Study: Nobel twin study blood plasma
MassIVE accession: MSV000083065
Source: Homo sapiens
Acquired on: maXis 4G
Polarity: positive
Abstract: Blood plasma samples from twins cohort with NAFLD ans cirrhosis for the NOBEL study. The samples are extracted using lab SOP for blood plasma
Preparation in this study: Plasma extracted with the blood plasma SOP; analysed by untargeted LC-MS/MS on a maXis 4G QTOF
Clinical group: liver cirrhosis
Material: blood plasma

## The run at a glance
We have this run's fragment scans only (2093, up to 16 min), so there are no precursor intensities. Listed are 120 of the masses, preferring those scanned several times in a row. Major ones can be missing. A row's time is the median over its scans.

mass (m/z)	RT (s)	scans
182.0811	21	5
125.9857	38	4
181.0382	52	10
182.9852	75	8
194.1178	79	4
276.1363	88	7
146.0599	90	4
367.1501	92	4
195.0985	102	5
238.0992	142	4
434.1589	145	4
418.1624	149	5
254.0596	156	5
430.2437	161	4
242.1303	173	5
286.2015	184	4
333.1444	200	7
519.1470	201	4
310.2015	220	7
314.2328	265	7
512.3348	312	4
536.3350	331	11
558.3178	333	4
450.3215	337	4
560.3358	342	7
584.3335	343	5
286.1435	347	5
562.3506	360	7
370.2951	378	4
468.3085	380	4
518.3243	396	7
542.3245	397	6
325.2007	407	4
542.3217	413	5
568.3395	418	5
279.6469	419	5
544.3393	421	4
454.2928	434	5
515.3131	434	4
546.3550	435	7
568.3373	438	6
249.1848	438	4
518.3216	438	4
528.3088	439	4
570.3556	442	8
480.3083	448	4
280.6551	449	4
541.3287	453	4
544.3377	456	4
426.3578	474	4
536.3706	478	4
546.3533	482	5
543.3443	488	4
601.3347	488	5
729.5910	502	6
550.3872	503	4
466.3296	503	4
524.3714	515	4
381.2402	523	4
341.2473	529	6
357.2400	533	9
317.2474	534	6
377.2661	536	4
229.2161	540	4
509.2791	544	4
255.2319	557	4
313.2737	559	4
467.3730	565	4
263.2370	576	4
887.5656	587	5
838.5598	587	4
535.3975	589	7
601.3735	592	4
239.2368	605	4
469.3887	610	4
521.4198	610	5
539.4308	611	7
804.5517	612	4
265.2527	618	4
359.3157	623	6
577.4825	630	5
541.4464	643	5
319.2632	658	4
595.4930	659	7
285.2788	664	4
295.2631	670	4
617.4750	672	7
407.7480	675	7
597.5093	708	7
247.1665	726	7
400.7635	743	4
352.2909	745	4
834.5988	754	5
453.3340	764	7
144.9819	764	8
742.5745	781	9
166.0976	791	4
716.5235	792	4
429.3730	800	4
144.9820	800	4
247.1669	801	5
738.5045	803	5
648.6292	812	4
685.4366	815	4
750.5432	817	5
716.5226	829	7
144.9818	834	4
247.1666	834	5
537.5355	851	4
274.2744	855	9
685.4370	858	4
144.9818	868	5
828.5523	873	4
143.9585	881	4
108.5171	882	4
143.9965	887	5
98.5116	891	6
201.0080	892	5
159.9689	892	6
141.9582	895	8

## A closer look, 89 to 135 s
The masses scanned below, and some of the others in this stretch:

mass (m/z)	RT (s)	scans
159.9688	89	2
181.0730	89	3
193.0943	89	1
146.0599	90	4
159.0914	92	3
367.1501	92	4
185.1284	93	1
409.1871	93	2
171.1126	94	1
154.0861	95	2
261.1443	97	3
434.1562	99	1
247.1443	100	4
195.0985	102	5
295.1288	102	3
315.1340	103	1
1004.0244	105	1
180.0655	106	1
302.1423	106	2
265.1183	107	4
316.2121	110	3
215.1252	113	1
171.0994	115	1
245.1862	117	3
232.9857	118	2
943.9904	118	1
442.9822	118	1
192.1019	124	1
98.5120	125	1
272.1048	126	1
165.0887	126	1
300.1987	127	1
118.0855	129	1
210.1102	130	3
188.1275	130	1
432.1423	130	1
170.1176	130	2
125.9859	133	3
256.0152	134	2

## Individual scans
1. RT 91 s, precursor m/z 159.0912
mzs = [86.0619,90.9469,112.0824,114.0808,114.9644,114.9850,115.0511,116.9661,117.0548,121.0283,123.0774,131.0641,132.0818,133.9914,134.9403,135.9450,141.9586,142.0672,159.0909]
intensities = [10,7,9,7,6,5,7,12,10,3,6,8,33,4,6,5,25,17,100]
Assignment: Ion formula C10H11N2+; adduct and structure open. A better scan would help confirm this.

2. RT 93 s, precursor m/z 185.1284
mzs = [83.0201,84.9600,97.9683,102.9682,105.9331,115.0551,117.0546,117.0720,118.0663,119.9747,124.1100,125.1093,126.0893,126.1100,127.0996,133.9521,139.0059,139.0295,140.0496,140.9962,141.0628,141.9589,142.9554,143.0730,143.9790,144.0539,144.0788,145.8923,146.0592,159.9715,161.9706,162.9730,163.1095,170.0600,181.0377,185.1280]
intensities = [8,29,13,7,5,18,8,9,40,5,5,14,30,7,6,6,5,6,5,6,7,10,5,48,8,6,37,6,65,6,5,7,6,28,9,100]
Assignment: Ion formula probably C9H17N2O2+. A better scan would help confirm this. Some main peaks are unassigned, so the spectrum may be mixed.

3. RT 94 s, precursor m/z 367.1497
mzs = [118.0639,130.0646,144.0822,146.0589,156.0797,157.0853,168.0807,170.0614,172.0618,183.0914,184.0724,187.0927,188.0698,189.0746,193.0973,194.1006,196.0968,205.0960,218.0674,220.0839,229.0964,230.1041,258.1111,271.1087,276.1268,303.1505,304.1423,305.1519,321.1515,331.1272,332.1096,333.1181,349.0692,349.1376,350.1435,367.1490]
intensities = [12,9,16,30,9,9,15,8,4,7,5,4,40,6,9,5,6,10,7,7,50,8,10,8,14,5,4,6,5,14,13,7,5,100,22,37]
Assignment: [M+H]+ of C17H22N2O7; probably 1-beta-D-Glucopyranosyl-L-tryptophan, NC(Cc1cn(C2OC(CO)C(O)C(O)C2O)c2ccccc12)C(=O)O or a near isomer.
Peak assignments:
- m/z 367.1490 precursor
- m/z 349.1376 C17H21N2O6+
- m/z 331.1272 C17H19N2O5+
- m/z 258.1111 C15H16NO3+
- m/z 229.0964 C13H13N2O2+
- m/z 205.0960 C11H13N2O2+
- m/z 196.0968 C10H14NO3+
- m/z 193.0973 C10H13N2O2+
- m/z 188.0698 C11H10NO2+
- m/z 183.0914 C12H11N2+
- m/z 168.0807 C12H10N+
- m/z 157.0853 C8H13O3+
- m/z 156.0797 C11H10N+
- m/z 146.0589 C9H8NO+
- m/z 130.0646 C9H8N+

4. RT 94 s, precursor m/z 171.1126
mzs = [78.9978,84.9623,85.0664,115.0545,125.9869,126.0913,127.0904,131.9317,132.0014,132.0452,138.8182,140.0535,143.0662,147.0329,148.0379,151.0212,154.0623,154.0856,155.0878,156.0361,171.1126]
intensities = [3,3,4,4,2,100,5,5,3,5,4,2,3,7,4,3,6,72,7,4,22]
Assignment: [M+H]+ of C8H14N2O2, probably Levetiracetam, CCC(C(N)=O)N1CCCC1=O. A better scan would help confirm this.
Chance of each structure for C8H14N2O2 [M+H]+:
- Levetiracetam, CCC(C(N)=O)N1CCCC1=O 88%
- something else 12%
Peak assignments:
- m/z 171.1126 precursor
- m/z 154.0856 C8H12NO2+
- m/z 126.0913 C7H12NO+

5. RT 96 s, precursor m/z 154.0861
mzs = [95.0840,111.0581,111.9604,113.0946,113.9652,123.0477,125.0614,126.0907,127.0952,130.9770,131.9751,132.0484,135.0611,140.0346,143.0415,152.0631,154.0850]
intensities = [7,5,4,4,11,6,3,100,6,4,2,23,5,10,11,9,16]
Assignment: Elutes with scan 4, and together they fit one molecule, C8H14N2O2, as [M+H]+ there and [M+H-NH3]+ here. The ion is then C8H12NO2+.
Chance of each structure for C8H11NO2 [M+H]+:
- 2-(3-methylbut-2-en-2-yl)-4H-1,3-oxazol-5-one, CC(C)=C(C)C1=NCC(=O)O1 22%
- something else 78%
Peak assignments:
- m/z 154.0850 precursor
- m/z 126.0907 C7H12NO+

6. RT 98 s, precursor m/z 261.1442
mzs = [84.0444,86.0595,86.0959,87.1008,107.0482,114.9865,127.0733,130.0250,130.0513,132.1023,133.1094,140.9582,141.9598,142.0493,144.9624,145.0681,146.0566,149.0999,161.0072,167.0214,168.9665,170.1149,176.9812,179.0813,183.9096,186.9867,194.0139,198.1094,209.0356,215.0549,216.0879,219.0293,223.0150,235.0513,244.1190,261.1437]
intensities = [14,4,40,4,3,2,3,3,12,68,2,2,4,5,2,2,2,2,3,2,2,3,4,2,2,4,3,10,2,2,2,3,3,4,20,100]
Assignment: [M+H]+ of C11H20N2O5; a weak lead is gamma-Glutamylleucine, CC(C)CC(NC(=O)CCC(N)C(=O)O)C(=O)O or something close to it. Class: Carboxylic acids and derivatives. A better scan would help confirm this.
Chance of each structure for C11H20N2O5 [M+H]+:
- gamma-Glutamylleucine, CC(C)CC(NC(=O)CCC(N)C(=O)O)C(=O)O 39%
- gamma-Glu-Ile, CCC(C)C(NC(=O)CCC(N)C(=O)O)C(=O)O 27%
- 2-[[(4S)-4-amino-4-carboxybutanoyl]amino]hexanoic acid, CCCCC(NC(=O)CCC(N)C(=O)O)C(=O)O 3%
- something else 31%
Peak assignments:
- m/z 261.1437 precursor
- m/z 142.0493 C6H8NO3+
- m/z 132.1023 C6H14NO2+
- m/z 86.0959 C5H12N+
- m/z 86.0595 C4H8NO+
- m/z 84.0444 C4H6NO+

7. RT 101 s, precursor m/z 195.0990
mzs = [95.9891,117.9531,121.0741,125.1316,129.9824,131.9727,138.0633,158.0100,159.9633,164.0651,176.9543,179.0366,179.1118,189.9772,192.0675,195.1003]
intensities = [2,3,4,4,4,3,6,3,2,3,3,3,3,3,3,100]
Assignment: Ion formula probably C9H16NaO3+. A better scan would help confirm this.

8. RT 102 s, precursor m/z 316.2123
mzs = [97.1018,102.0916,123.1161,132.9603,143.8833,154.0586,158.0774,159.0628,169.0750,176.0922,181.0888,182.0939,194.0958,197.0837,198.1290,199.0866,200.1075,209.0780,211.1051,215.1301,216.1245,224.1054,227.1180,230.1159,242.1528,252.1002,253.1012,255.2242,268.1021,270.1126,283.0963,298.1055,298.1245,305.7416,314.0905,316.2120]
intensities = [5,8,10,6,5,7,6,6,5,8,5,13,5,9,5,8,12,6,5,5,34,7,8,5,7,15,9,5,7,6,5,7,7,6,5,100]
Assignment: Ion formula probably C16H30NO5+. A better scan would help confirm this.

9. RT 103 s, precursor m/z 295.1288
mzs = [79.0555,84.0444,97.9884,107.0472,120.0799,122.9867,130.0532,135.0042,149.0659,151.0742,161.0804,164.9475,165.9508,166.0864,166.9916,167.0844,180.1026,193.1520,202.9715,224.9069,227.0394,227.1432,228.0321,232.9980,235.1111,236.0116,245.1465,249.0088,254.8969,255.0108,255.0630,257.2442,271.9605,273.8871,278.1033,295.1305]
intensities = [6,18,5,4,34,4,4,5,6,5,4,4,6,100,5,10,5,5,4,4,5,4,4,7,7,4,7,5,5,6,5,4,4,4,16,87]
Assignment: Precursor loses C5H7NO3 to 166.0864. Small ions: 166.0864 C9H12NO2+, 84.0444 C4H6NO+. Often a marker: 84.0444 (glutamate or glutamine fragment); isomers are possible. No confident formula. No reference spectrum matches.

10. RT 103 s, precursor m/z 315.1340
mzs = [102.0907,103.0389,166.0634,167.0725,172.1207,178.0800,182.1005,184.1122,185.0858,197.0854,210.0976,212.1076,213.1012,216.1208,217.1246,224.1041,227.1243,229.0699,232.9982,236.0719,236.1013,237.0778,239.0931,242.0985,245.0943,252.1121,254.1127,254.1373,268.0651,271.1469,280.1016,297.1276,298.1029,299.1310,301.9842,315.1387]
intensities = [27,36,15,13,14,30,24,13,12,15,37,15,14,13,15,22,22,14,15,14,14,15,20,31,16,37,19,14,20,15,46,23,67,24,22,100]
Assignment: Small ions: 103.0389 C4H7O3+. No confident formula. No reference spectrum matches.

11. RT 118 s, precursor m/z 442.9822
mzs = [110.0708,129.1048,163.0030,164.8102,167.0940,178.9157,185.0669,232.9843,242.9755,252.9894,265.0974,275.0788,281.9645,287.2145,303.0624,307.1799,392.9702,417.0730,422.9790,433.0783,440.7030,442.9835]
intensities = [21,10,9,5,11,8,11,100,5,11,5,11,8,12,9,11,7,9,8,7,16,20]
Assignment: Small ions: 110.0708 C5H8N3+. Often a marker: 110.0708 (histidine immonium); isomers are possible. Formula candidates: C10H13N4O10P2S+, score 0.32. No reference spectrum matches.

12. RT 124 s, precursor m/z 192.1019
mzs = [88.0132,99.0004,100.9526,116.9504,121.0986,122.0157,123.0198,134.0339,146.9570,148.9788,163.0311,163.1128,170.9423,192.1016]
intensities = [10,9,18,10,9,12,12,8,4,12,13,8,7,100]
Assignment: Ion formula probably C11H14NO2+. A better scan would help confirm this.

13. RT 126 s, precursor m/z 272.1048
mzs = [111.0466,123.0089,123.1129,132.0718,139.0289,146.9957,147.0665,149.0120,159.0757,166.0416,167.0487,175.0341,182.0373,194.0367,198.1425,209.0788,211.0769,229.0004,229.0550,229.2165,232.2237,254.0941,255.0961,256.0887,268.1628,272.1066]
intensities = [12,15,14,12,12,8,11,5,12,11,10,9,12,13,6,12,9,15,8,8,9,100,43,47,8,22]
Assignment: Ion formula probably C13H19ClNO3+. A better scan would help confirm this.

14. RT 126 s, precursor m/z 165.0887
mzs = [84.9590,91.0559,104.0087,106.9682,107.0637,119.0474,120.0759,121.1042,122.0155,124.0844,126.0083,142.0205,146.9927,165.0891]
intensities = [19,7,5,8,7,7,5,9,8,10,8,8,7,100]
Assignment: Ion formula probably C8H14NaO2+. Another ion of the same compound would help confirm this.

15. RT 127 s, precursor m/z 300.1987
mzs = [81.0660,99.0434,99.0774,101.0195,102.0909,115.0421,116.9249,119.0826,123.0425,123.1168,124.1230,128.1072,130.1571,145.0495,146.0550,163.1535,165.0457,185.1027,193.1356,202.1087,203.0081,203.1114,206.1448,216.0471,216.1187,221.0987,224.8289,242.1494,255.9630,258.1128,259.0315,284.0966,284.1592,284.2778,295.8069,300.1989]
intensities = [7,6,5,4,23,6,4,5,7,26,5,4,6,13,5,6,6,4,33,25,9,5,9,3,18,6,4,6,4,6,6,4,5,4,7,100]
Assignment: Small ions: 128.1072 C7H14NO+, 123.1168 C9H15+, 102.0909 C5H12NO+. No confident formula. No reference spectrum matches.

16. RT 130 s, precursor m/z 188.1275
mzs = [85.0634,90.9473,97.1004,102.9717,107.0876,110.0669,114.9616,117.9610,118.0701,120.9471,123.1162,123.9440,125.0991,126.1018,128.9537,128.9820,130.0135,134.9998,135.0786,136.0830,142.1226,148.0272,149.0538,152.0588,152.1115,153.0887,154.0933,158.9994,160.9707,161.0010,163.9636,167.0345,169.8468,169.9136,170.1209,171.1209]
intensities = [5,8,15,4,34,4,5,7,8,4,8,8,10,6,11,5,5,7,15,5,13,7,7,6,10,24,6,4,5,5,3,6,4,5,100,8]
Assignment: Ion formula probably C9H18NO3+.

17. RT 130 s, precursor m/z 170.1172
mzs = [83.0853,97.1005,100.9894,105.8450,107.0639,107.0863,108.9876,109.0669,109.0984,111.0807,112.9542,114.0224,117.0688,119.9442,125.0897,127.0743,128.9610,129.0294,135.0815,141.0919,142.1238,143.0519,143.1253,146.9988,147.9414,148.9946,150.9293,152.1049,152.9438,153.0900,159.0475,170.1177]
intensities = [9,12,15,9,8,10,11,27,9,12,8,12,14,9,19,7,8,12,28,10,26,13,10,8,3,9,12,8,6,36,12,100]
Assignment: Ion formula probably C9H16NO2+.

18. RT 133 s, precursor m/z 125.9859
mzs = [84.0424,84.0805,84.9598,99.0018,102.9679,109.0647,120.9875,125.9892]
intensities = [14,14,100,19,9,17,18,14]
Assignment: Likely inorganic or metal-containing ion.

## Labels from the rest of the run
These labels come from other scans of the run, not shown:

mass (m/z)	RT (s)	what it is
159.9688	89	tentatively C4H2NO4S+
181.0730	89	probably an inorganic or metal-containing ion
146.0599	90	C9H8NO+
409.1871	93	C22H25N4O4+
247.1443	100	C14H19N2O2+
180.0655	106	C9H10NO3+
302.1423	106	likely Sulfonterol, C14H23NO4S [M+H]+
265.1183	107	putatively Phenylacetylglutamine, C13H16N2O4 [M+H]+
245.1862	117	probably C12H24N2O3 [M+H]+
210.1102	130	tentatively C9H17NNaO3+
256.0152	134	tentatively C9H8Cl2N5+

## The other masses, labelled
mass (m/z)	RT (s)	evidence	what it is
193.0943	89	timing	probably [M+Na]+ of the molecule that gives 171.1126 (likely Levetiracetam)
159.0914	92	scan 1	probably C10H11N2+
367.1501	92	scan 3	likely 1-beta-D-Glucopyranosyl-L-tryptophan or an isomer, C17H22N2O7 [M+H]+
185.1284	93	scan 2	tentatively C9H17N2O2+ (the spectrum may be mixed)
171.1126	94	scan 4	likely Levetiracetam, C8H14N2O2 [M+H]+
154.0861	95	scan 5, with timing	probably [M+H-NH3]+ of the molecule that gives 171.1126 (likely Levetiracetam)
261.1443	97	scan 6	tentatively gamma-Glutamylleucine or an isomer, C11H20N2O5 [M+H]+
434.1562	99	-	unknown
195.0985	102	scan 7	tentatively C9H16NaO3+
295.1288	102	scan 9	unknown
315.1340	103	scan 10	unknown
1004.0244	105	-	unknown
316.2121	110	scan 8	tentatively C16H30NO5+
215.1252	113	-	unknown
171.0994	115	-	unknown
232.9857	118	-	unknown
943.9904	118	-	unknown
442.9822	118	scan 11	unknown
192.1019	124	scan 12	tentatively C11H14NO2+
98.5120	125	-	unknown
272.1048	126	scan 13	tentatively C13H19ClNO3+
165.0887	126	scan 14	tentatively C8H14NaO2+
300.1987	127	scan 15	unknown
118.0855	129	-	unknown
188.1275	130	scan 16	tentatively C9H18NO3+
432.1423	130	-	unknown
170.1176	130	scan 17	tentatively C9H16NO2+
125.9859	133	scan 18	probably an inorganic or metal-containing ion

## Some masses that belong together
- At 94 s, 3 masses probably come from one molecule, likely Levetiracetam (C8H14N2O2): 171.1126 [M+H]+, 193.0943 [M+Na]+ and 154.0861 [M+H-NH3]+.